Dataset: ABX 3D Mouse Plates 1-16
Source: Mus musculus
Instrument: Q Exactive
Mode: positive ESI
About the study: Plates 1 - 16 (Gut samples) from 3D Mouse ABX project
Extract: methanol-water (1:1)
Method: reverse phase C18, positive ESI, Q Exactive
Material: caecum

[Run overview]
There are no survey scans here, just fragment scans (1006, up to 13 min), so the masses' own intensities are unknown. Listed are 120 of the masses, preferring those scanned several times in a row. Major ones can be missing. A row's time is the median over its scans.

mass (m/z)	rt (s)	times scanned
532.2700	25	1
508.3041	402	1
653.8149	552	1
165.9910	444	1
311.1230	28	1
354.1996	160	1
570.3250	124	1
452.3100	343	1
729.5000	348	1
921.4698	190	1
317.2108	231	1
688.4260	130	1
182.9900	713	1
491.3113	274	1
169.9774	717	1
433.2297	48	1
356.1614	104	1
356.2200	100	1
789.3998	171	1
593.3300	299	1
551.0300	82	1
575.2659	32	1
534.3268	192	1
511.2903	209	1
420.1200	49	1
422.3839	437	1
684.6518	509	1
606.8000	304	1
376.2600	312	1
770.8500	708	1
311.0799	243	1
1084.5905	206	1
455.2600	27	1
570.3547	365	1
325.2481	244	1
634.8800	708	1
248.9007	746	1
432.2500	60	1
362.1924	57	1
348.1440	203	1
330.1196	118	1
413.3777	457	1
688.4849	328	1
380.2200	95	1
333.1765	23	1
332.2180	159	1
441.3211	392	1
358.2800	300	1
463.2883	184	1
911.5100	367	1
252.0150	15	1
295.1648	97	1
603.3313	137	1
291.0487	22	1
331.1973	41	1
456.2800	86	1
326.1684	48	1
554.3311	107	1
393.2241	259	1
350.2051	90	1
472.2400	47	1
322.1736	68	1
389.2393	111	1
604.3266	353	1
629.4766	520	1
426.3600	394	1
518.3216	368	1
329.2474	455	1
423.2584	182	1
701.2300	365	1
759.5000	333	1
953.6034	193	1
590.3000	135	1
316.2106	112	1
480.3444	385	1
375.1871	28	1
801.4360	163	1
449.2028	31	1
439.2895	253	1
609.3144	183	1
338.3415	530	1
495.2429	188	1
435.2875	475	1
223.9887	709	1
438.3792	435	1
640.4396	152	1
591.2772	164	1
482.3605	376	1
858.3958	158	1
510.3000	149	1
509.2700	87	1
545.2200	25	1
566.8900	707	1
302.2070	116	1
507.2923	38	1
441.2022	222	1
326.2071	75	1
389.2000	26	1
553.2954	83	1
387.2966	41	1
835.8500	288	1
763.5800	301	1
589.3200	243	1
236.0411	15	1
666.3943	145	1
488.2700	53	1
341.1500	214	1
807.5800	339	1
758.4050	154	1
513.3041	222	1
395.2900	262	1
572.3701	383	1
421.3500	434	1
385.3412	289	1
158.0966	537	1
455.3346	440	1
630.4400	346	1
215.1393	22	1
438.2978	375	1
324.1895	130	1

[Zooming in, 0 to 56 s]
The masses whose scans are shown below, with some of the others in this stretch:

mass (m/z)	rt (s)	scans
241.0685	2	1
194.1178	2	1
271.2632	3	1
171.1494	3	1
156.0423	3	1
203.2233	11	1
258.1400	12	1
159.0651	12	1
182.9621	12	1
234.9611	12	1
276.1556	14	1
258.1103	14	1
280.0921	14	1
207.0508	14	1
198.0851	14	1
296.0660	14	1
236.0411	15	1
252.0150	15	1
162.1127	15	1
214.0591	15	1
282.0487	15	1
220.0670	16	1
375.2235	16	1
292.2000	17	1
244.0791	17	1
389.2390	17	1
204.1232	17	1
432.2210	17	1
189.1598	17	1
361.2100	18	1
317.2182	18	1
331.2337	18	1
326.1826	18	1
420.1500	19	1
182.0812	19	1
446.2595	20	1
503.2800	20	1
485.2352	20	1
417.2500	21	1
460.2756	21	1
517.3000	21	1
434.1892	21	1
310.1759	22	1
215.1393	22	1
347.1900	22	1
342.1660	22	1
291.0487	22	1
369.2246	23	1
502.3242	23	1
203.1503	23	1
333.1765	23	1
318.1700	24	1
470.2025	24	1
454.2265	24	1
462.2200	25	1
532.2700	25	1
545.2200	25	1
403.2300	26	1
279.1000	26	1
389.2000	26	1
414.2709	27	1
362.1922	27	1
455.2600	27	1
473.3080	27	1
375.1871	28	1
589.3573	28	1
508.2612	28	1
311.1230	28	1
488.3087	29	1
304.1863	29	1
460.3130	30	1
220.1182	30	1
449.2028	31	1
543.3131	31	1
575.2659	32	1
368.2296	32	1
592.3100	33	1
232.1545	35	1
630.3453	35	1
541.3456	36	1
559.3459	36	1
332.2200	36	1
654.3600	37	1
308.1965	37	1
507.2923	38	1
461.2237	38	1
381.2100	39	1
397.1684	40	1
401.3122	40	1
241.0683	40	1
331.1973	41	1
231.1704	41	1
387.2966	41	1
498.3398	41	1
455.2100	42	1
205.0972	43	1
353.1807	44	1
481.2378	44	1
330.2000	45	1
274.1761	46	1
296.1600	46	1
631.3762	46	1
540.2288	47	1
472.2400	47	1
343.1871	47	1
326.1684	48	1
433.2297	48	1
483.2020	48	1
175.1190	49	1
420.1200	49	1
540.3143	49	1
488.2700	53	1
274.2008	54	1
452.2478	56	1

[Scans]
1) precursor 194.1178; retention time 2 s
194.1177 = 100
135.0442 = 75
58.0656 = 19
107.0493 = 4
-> [M]+ of C11H16NO2; best candidate, uncertain: (4-carboxyphenyl)methyl-trimethylazanium, C[N+](C)(C)Cc1ccc(C(=O)O)cc1. Confidence 0.58.
Structure candidates for C11H16NO2 [M]+, most likely first:
  (4-carboxyphenyl)methyl-trimethylazanium, C[N+](C)(C)Cc1ccc(C(=O)O)cc1: 0.58
  (3-carboxyphenyl)methyl-trimethylazanium, C[N+](C)(C)Cc1cccc(C(=O)O)c1: 0.06
  other: 0.36

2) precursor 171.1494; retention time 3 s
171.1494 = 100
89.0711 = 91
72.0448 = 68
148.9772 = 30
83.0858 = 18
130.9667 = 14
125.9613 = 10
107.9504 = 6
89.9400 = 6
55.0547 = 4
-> Assigned ions: 89.0711 C3H9N2O+, 83.0858 C6H11+, 72.0448 C3H6NO+, 55.0547 C4H7+. Likely formula C9H18N2O ([M+H]+, ion C9H19N2O+). Confidence 0.88.
Structure candidates for C9H18N2O [M+H]+, most likely first:
  3-Cyclohexyl-1,1-dimethylurea, CN(C)C(=O)NC1CCCCC1: 0.25
  other: 0.75

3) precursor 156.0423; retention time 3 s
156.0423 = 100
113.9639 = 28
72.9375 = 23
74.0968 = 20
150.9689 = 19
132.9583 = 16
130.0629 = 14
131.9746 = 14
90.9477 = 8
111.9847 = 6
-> Likely inorganic or metal-containing ion. A better scan would help confirm this. Confidence 0.78.

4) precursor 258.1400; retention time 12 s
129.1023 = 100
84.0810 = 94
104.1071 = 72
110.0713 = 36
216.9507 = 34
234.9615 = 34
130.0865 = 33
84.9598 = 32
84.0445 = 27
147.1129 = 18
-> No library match. No formula scored well. Low-mass fragments fit 110.0713 C5H8N3+.

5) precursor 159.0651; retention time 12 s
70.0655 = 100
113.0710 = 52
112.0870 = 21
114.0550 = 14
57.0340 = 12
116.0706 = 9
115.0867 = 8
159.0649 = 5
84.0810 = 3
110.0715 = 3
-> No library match. No formula scored well. Low-mass fragments fit 114.0550 C5H8NO2+, 113.0710 C5H9N2O+, 57.0340 C3H5O+.

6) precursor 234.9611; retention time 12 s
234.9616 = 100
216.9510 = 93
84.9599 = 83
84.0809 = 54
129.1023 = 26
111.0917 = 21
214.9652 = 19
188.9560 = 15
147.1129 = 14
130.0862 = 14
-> Likely inorganic or metal-containing ion. A better scan would help confirm this. Confidence 0.78.

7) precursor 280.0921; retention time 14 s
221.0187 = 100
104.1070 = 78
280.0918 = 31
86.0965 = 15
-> [M+Na]+ of C8H20NO6P: Glycero-3-phosphocholine, C[N+](C)(C)CCOP(=O)([O-])OCC(O)CO. Confidence 0.98.
Structure candidates for C8H20NO6P [M+Na]+, most likely first:
  Glycero-3-phosphocholine, C[N+](C)(C)CCOP(=O)([O-])OCC(O)CO: 0.98
  other: 0.02

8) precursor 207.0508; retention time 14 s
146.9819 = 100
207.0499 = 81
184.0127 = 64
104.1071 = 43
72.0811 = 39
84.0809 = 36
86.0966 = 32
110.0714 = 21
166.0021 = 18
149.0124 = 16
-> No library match. No formula scored well. Low-mass fragments fit 110.0714 C5H8N3+.

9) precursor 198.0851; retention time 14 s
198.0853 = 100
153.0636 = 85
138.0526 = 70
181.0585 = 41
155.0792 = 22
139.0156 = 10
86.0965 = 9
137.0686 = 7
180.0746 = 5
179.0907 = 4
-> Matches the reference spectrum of Citrulline. Formula C6H13N3O3, ion [M+Na]+, structure NC(=O)NCCCC(N)C(=O)O.

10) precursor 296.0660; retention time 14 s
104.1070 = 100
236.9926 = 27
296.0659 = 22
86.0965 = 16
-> Comes out with scan 7, and together they fit one molecule, C8H20NO6P, as [M+Na]+ there and [M+K]+ here. Likely Glycero-3-phosphocholine, C[N+](C)(C)CCOP(=O)([O-])OCC(O)CO (C8H20NO6P, [M+K]+). Confidence 0.87.
Structure candidates for C8H20NO6P [M+K]+, most likely first:
  Glycero-3-phosphocholine, C[N+](C)(C)CCOP(=O)([O-])OCC(O)CO: 0.87
  other: 0.13

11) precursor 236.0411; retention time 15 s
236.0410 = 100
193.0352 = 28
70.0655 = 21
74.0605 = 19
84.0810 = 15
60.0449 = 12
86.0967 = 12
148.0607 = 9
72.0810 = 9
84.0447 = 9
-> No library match. Candidate ion formulas, none certain: C8H14NO3S2+, score 0.72; C7H10NO8+, score 0.14. Top candidate: [M+H]+ of C8H13NO3S2. If C8H14NO3S2+: fragments: 193.0352 C7H13O2S2+, 70.0655 C4H8N+. Losses from the precursor: HNCO to 193.0352.

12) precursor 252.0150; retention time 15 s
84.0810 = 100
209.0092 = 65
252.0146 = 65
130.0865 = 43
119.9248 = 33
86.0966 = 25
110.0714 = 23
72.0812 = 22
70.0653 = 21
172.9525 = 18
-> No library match. No formula scored well. Losses from the precursor: HNCO to 209.0092.

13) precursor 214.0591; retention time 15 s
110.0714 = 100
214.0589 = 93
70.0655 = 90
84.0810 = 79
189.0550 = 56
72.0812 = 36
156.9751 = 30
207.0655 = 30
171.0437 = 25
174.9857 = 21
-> Appears at about the same time as scan 9, and the two masses fit one molecule, C6H13N3O3, as [M+Na]+ there and [M+K]+ here. [M+K]+ of C6H13N3O3; best candidate, uncertain: Citrulline, NC(=O)NCCCC(N)C(=O)O. Confidence 0.54.
Structure candidates for C6H13N3O3 [M+K]+, most likely first:
  Citrulline, NC(=O)NCCCC(N)C(=O)O: 0.54
  other: 0.46

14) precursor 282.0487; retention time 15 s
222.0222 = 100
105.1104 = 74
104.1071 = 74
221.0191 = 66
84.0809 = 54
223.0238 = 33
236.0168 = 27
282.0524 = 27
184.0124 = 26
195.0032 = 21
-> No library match. No formula scored well.

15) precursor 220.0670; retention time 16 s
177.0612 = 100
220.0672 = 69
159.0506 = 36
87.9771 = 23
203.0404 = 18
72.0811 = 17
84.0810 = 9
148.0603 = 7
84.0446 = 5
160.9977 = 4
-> Appears at about the same time as scan 9, and together they fit one molecule, C6H13N3O3, as [M+Na]+ there and [M+2Na-H]+ here. From this scan alone: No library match. No formula scored well. Losses from the precursor: NH3 to 203.0404, HNCO to 177.0612.

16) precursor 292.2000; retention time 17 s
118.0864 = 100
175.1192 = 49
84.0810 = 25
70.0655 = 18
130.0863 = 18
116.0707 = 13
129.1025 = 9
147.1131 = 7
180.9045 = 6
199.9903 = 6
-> Tentative composition C14H27N3NaO2+. This ion alone may not settle the call. Confidence 0.81.

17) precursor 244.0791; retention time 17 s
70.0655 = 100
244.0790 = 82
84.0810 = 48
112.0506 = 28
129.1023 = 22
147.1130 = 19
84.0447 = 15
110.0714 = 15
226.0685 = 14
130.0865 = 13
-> Peaks explained: 84.0810 C5H10N+, 84.0447 C4H6NO+, 70.0655 C4H8N+. Tentative composition C8H15NNaO6+. Confidence 0.87.
Structure candidates for C8H15NO6 [M+Na]+, most likely first:
  N-acetylglucosamine, CC(=O)NC1C(O)OC(CO)C(O)C1O: 0.18
  CN(C=O)C1C(O)OC(CO)C(O)C1O: 0.13
  N-Acetyl-D-Mannosamine, CC(=O)NC(C=O)C(O)C(O)C(O)CO: 0.12
  other: 0.57

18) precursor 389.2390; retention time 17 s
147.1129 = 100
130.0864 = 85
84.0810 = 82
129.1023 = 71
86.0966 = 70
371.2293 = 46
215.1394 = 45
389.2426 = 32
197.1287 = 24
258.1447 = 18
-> Fragment formulas: 371.2293 C17H31N4O5+, 215.1394 C10H19N2O3+, 147.1129 C6H15N2O2+, 130.0864 C6H12NO2+, 86.0966 C5H12N+, 84.0810 C5H10N+. [M+H]+ of C17H32N4O6; a weak lead is glutamylleucyllysine, CC(C)CC(NC(=O)C(N)CCC(=O)O)C(=O)NC(CCCCN)C(=O)O or something close to it. Confidence 0.52. Class: Polypeptides.
Structure candidates for C17H32N4O6 [M+H]+, most likely first:
  glutamylleucyllysine, CC(C)CC(NC(=O)C(N)CCC(=O)O)C(=O)NC(CCCCN)C(=O)O: 0.21
  leucylglutamyllysine, CC(C)CC(N)C(=O)NC(CCC(=O)O)C(=O)NC(CCCCN)C(=O)O: 0.09
  glutamylisoleucyllysine, CCC(C)C(NC(=O)C(N)CCC(=O)O)C(=O)NC(CCCCN)C(=O)O: 0.06
  IEK, CCC(C)C(N)C(=O)NC(CCC(=O)O)C(=O)NC(CCCCN)C(=O)O: 0.04
  other: 0.60

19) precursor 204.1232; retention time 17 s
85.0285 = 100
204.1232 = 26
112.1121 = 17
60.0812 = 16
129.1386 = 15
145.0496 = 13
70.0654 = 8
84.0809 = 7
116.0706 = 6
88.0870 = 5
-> [M]+ of C9H18NO4; a weak lead is Acetylcarnitine, CC(=O)OC(CC(=O)O)C[N+](C)(C)C or something close to it. Confidence 0.69.

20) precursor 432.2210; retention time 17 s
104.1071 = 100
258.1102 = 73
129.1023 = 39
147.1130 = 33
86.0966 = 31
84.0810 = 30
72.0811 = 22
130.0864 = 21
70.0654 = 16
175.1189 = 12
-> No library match. No formula scored well. Low-mass fragments fit 147.1130 C6H15N2O2+, 104.1071 C5H14NO+, 86.0966 C5H12N+, 84.0810 C5H10N+, 72.0811 C4H10N+.

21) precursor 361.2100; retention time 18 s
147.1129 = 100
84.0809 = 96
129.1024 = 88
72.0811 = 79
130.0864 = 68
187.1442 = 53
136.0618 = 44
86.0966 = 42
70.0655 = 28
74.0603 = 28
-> Tentative composition C15H29N4O6+. A better scan would help confirm this. Confidence 0.65.
Structure candidates for C15H28N4O6 [M+H]+, most likely first:
  Leu-Gln-Thr, CC(C)CC(N)C(=O)NC(CCC(N)=O)C(=O)NC(C(=O)O)C(C)O: 0.18
  Leu-Thr-Gln, CC(C)CC(N)C(=O)NC(C(=O)NC(CCC(N)=O)C(=O)O)C(C)O: 0.03
  Ile-Gln-Thr, CCC(C)C(N)C(=O)NC(CCC(N)=O)C(=O)NC(C(=O)O)C(C)O: 0.03
  other: 0.76

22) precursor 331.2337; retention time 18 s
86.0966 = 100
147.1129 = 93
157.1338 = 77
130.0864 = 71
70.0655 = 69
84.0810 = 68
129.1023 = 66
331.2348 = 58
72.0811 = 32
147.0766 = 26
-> Fragments: 157.1338 C8H17N2O+, 147.1129 C6H15N2O2+, 130.0864 C6H12NO2+, 86.0966 C5H12N+, 84.0810 C5H10N+, 70.0655 C4H8N+. [M+H]+ of C15H30N4O4; a weak lead is alanylisoleucyllysine, CCC(C)C(NC(=O)C(C)N)C(=O)NC(CCCCN)C(=O)O or something close to it. Confidence 0.51. Class: Polypeptides.
Structure candidates for C15H30N4O4 [M+H]+, most likely first:
  alanylisoleucyllysine, CCC(C)C(NC(=O)C(C)N)C(=O)NC(CCCCN)C(=O)O: 0.08
  alanylleucyllysine, CC(C)CC(NC(=O)C(C)N)C(=O)NC(CCCCN)C(=O)O: 0.06
  other: 0.86

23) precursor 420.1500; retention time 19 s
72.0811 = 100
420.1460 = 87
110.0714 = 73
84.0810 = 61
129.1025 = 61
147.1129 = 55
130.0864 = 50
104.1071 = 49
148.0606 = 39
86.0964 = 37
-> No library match. No formula scored well. Low-mass fragments fit 147.1129 C6H15N2O2+, 130.0864 C6H12NO2+, 110.0714 C5H8N3+, 84.0810 C5H10N+, 72.0811 C4H10N+.

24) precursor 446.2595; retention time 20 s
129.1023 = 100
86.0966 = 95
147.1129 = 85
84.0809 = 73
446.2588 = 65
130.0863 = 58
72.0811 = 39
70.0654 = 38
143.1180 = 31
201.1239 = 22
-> Likely formula C19H35N5O7 ([M+H]+, ion C19H36N5O7+). Confidence 0.89.

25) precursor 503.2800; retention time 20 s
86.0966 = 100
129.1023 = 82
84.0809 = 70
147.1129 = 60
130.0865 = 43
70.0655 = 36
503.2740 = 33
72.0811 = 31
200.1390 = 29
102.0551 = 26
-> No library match. No formula scored well. Low-mass fragments fit 147.1129 C6H15N2O2+, 130.0865 C6H12NO2+, 86.0966 C5H12N+, 84.0809 C5H10N+, 70.0655 C4H8N+.

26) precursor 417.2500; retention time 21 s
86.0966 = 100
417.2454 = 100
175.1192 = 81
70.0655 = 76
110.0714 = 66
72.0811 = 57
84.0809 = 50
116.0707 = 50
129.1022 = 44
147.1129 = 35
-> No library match. Candidate ion formulas, none certain: C22H33N4O4+, score 0.28. Low-mass fragments fit 110.0714 C5H8N3+, 86.0966 C5H12N+, 84.0809 C5H10N+, 72.0811 C4H10N+, 70.0655 C4H8N+.

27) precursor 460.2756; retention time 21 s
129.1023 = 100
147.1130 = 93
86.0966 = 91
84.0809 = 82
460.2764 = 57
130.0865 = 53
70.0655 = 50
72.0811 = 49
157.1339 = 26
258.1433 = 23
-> Likely formula C20H37N5O7 ([M+H]+, ion C20H38N5O7+). Confidence 0.89.

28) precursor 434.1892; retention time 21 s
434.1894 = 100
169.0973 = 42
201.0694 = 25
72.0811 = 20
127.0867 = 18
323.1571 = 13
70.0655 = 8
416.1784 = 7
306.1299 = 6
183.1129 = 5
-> Likely formula C17H31N5O4S2 ([M+H]+, ion C17H32N5O4S2+). Confidence 0.87. Class: Carboxylic acids and derivatives.

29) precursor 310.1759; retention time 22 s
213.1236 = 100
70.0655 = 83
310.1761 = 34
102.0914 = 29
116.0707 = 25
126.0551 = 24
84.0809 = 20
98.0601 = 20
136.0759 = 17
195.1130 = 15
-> Assigned ions: 213.1236 C10H17N2O3+, 102.0914 C5H12NO+, 70.0655 C4H8N+. Likely Pro-Pro-Pro, O=C(O)C1CCCN1C(=O)C1CCCN1C(=O)C1CCCN1 or a close isomer (C15H23N3O4, [M+H]+). Confidence 0.75. Class: Polypeptides.

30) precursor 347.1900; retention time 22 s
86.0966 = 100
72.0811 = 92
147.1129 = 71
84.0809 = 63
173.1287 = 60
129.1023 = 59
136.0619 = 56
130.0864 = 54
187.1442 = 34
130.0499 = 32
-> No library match. No formula scored well. Low-mass fragments fit 173.1287 C8H17N2O2+, 147.1129 C6H15N2O2+, 86.0966 C5H12N+, 84.0809 C5H10N+, 72.0811 C4H10N+.

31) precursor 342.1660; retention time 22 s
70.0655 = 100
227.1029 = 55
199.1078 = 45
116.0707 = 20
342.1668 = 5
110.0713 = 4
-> Assigned product ions: 227.1029 C10H15N2O4+, 199.1078 C9H15N2O3+, 116.0707 C5H10NO2+, 70.0655 C4H8N+. Likely Pro-Glu-Pro, O=C(O)CCC(NC(=O)C1CCCN1)C(=O)N1CCCC1C(=O)O or a close isomer (C15H23N3O6, [M+H]+). Confidence 0.73. Class: Polypeptides.

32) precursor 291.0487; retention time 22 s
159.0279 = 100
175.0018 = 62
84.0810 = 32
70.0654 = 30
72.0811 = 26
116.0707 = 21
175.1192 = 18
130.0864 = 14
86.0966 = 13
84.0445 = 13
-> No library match. Candidate ion formulas, none certain: C8H12N4O6P+, score 0.26. Low-mass fragments fit 130.0864 C6H12NO2+, 116.0707 C5H10NO2+, 84.0810 C5H10N+, 72.0811 C4H10N+, 70.0654 C4H8N+.

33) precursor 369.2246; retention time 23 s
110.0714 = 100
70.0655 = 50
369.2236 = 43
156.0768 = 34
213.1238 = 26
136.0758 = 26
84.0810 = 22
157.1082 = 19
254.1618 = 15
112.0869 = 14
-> Likely H-arg-pro-pro-oh sulfate salt, NC(N)=NCCCC(N)C(=O)N1CCCC1C(=O)N1CCCC1C(=O)O or a close isomer (C16H28N6O4, [M+H]+). Confidence 0.72.

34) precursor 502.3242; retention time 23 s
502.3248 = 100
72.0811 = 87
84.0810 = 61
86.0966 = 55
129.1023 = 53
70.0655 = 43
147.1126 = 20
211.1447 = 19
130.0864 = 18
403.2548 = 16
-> Likely formula C23H43N5O7 ([M+H]+, ion C23H44N5O7+). Confidence 0.89. Class: Polypeptides. A better scan would help confirm this.

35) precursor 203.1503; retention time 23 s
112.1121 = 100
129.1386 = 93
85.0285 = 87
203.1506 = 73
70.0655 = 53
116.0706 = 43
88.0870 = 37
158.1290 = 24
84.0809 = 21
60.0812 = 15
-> Likely formula C8H18N4O2 ([M+H]+, ion C8H19N4O2+). Confidence 0.83. Class: Carboxylic acids and derivatives.
Structure candidates for C8H18N4O2 [M+H]+, most likely first:
  Symmetric dimethylarginine, CN=C(NC)NCCCC(N)C(=O)O: 0.24
  other: 0.76

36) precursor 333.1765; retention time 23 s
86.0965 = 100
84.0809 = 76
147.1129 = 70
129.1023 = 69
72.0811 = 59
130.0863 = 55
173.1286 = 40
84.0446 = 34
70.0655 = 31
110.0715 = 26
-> Tentative composition C13H25N4O6+. Confidence 0.65.

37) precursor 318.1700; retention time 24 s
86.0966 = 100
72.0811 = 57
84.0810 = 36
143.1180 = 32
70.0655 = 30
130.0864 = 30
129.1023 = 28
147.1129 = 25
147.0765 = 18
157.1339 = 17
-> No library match. No formula scored well. Low-mass fragments fit 143.1180 C7H15N2O+, 86.0966 C5H12N+, 84.0810 C5H10N+, 72.0811 C4H10N+, 70.0655 C4H8N+.

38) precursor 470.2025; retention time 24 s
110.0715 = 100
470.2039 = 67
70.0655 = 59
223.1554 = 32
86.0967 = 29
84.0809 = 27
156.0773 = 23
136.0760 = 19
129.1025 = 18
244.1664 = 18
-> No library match. No formula scored well. Low-mass fragments fit 136.0760 C8H10NO+, 110.0715 C5H8N3+, 86.0967 C5H12N+, 84.0809 C5H10N+, 70.0655 C4H8N+.

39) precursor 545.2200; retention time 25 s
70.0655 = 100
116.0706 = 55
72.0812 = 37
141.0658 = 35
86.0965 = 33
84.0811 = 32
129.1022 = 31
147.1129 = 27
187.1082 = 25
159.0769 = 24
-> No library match. Candidate ion formulas, none certain: C20H37N2O15+, score 0.18. Low-mass fragments fit 141.0658 C6H9N2O2+, 116.0706 C5H10NO2+, 86.0965 C5H12N+, 72.0812 C4H10N+, 70.0655 C4H8N+.

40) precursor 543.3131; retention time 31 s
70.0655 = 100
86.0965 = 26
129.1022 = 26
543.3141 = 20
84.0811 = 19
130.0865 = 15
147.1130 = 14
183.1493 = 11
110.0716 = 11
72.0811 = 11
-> Assigned ions: 86.0965 C5H12N+, 84.0811 C5H10N+, 70.0655 C4H8N+. Likely formula C24H42N6O8 ([M+H]+, ion C24H43N6O8+). Confidence 0.78.

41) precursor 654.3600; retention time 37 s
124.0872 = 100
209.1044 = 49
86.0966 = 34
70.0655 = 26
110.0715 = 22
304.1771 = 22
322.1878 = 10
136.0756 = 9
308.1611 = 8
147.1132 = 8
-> Likely formula C28H47N9O9 ([M+H]+, ion C28H48N9O9+). Confidence 0.88. Class: Carboxylic acids and derivatives.

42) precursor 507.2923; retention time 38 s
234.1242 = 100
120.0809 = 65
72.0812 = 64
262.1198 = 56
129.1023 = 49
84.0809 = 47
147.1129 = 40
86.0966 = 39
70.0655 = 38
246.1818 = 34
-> Tentative composition C24H39N6O6+. Confidence 0.56.

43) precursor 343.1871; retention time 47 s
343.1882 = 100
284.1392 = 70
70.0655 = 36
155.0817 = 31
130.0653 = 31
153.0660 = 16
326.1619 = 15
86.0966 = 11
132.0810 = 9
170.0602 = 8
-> Likely formula C17H22N6O2 ([M+H]+, ion C17H23N6O2+). Confidence 0.91.
Structure candidates for C17H22N6O2 [M+H]+, most likely first:
  NC(N)=NCCCC1NC(=O)C(Cc2c[nH]c3ccccc23)NC1=O: 0.50
  other: 0.50

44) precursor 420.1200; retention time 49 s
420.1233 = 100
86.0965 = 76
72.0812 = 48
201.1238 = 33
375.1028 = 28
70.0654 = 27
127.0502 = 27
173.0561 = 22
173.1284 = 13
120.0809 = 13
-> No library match. Candidate ion formulas, none certain: C17H23N3NaO6S+, score 0.13. Low-mass fragments fit 173.0561 C6H9N2O4+, 127.0502 C5H7N2O2+, 86.0965 C5H12N+, 72.0812 C4H10N+, 70.0654 C4H8N+.

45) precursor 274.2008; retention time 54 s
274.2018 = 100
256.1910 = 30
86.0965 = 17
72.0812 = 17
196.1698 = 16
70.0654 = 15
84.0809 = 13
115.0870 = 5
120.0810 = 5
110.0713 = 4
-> The ion is C14H28NO4+. Confidence 0.96.

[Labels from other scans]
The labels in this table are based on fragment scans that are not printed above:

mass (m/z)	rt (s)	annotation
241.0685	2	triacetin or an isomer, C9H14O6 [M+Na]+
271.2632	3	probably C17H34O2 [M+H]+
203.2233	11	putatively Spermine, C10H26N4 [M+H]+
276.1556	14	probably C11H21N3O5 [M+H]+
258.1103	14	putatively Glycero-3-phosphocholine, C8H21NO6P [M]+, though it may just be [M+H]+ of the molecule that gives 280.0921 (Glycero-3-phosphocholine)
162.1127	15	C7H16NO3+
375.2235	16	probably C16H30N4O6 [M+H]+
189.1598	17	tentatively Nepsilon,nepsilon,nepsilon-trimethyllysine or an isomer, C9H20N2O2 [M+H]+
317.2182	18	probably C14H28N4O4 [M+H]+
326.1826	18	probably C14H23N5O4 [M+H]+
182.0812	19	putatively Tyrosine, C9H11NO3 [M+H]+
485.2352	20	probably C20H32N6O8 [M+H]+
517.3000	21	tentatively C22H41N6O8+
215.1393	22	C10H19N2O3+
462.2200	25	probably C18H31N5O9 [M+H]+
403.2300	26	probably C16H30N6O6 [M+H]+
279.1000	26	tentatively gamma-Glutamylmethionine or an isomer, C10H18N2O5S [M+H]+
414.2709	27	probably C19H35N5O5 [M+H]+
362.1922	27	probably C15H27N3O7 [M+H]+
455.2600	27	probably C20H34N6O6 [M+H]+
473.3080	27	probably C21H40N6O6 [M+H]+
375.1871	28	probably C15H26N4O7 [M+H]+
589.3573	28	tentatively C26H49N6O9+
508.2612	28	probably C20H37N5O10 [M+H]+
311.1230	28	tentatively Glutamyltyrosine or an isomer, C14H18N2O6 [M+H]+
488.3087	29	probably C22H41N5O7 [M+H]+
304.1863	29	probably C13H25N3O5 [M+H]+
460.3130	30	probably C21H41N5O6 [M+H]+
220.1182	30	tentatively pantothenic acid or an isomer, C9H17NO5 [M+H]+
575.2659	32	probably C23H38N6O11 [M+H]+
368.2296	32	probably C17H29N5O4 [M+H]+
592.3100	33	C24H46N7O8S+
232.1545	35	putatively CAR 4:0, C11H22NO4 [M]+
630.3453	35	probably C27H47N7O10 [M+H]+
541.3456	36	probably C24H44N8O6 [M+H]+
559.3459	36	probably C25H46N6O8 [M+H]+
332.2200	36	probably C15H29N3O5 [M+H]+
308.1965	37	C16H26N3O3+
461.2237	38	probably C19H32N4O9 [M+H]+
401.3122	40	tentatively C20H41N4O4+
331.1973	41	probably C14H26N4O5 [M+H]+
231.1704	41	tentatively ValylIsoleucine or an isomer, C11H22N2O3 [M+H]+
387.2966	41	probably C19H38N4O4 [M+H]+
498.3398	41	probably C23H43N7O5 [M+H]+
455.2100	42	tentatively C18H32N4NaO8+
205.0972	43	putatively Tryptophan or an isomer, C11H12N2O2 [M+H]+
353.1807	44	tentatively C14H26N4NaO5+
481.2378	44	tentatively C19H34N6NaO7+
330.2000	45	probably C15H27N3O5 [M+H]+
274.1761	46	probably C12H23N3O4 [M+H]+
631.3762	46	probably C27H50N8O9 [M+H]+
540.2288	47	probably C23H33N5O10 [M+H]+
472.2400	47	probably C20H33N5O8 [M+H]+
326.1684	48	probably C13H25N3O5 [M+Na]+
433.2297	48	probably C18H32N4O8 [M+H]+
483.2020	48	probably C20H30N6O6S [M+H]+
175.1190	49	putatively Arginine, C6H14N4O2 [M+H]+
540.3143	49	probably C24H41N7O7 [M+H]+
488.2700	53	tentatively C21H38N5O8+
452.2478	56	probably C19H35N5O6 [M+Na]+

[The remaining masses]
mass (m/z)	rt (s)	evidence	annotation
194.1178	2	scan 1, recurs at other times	tentatively (4-carboxyphenyl)methyl-trimethylazanium, C11H16NO2 [M]+, usually a lab contaminant (perhaps background, or a peak's tail)
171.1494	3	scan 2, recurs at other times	probably C9H18N2O [M+H]+ (perhaps background, or a peak's tail)
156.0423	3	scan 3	probably an inorganic or metal-containing ion
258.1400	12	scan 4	not assigned
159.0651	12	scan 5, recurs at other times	not assigned (perhaps background, or a peak's tail)
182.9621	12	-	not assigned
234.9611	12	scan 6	probably an inorganic or metal-containing ion
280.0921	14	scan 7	Glycero-3-phosphocholine, C8H20NO6P [M+Na]+
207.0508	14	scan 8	not assigned
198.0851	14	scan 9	putatively Citrulline, C6H13N3O3 [M+Na]+
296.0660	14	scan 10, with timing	probably [M+K]+ of the molecule that gives 280.0921 (Glycero-3-phosphocholine)
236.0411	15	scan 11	not assigned
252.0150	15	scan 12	not assigned
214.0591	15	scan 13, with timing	probably [M+K]+ of the molecule that gives 198.0851 (putatively Citrulline)
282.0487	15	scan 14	not assigned
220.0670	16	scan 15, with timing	probably [M+2Na-H]+ of the molecule that gives 198.0851 (putatively Citrulline)
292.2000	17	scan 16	tentatively C14H27N3NaO2+
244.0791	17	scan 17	tentatively C8H15NNaO6+
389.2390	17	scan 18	tentatively glutamylleucyllysine or an isomer, C17H32N4O6 [M+H]+
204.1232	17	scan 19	tentatively Acetylcarnitine or an isomer, C9H18NO4 [M]+
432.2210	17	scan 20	not assigned
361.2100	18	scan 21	tentatively C15H29N4O6+
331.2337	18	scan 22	tentatively alanylisoleucyllysine or an isomer, C15H30N4O4 [M+H]+
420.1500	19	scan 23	not assigned
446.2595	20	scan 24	probably C19H35N5O7 [M+H]+
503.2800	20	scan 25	not assigned
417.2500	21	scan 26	not assigned
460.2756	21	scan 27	probably C20H37N5O7 [M+H]+
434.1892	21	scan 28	probably C17H31N5O4S2 [M+H]+
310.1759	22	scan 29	likely Pro-Pro-Pro or an isomer, C15H23N3O4 [M+H]+
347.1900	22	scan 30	not assigned
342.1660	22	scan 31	likely Pro-Glu-Pro or an isomer, C15H23N3O6 [M+H]+
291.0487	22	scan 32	not assigned
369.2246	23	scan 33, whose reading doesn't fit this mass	not assigned
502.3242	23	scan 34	probably C23H43N5O7 [M+H]+
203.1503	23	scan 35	probably C8H18N4O2 [M+H]+
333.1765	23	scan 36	tentatively C13H25N4O6+
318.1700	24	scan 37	not assigned
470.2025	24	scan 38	not assigned
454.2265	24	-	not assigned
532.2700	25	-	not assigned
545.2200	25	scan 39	not assigned
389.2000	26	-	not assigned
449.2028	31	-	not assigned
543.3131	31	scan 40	probably C24H42N6O8 [M+H]+
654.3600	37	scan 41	probably C28H47N9O9 [M+H]+
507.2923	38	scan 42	tentatively C24H39N6O6+
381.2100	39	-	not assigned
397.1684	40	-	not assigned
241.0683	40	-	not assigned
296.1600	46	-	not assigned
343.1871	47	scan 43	probably C17H22N6O2 [M+H]+
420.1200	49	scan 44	not assigned
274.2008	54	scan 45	C14H28NO4+

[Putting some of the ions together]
- At 14 s, 2 masses probably come from one molecule, Glycero-3-phosphocholine (C8H20NO6P): 280.0921 [M+Na]+ and 296.0660 [M+K]+.
- At 14 s, 3 masses probably come from one molecule, putatively Citrulline (C6H13N3O3): 198.0851 [M+Na]+, 214.0591 [M+K]+ and 220.0670 [M+2Na-H]+.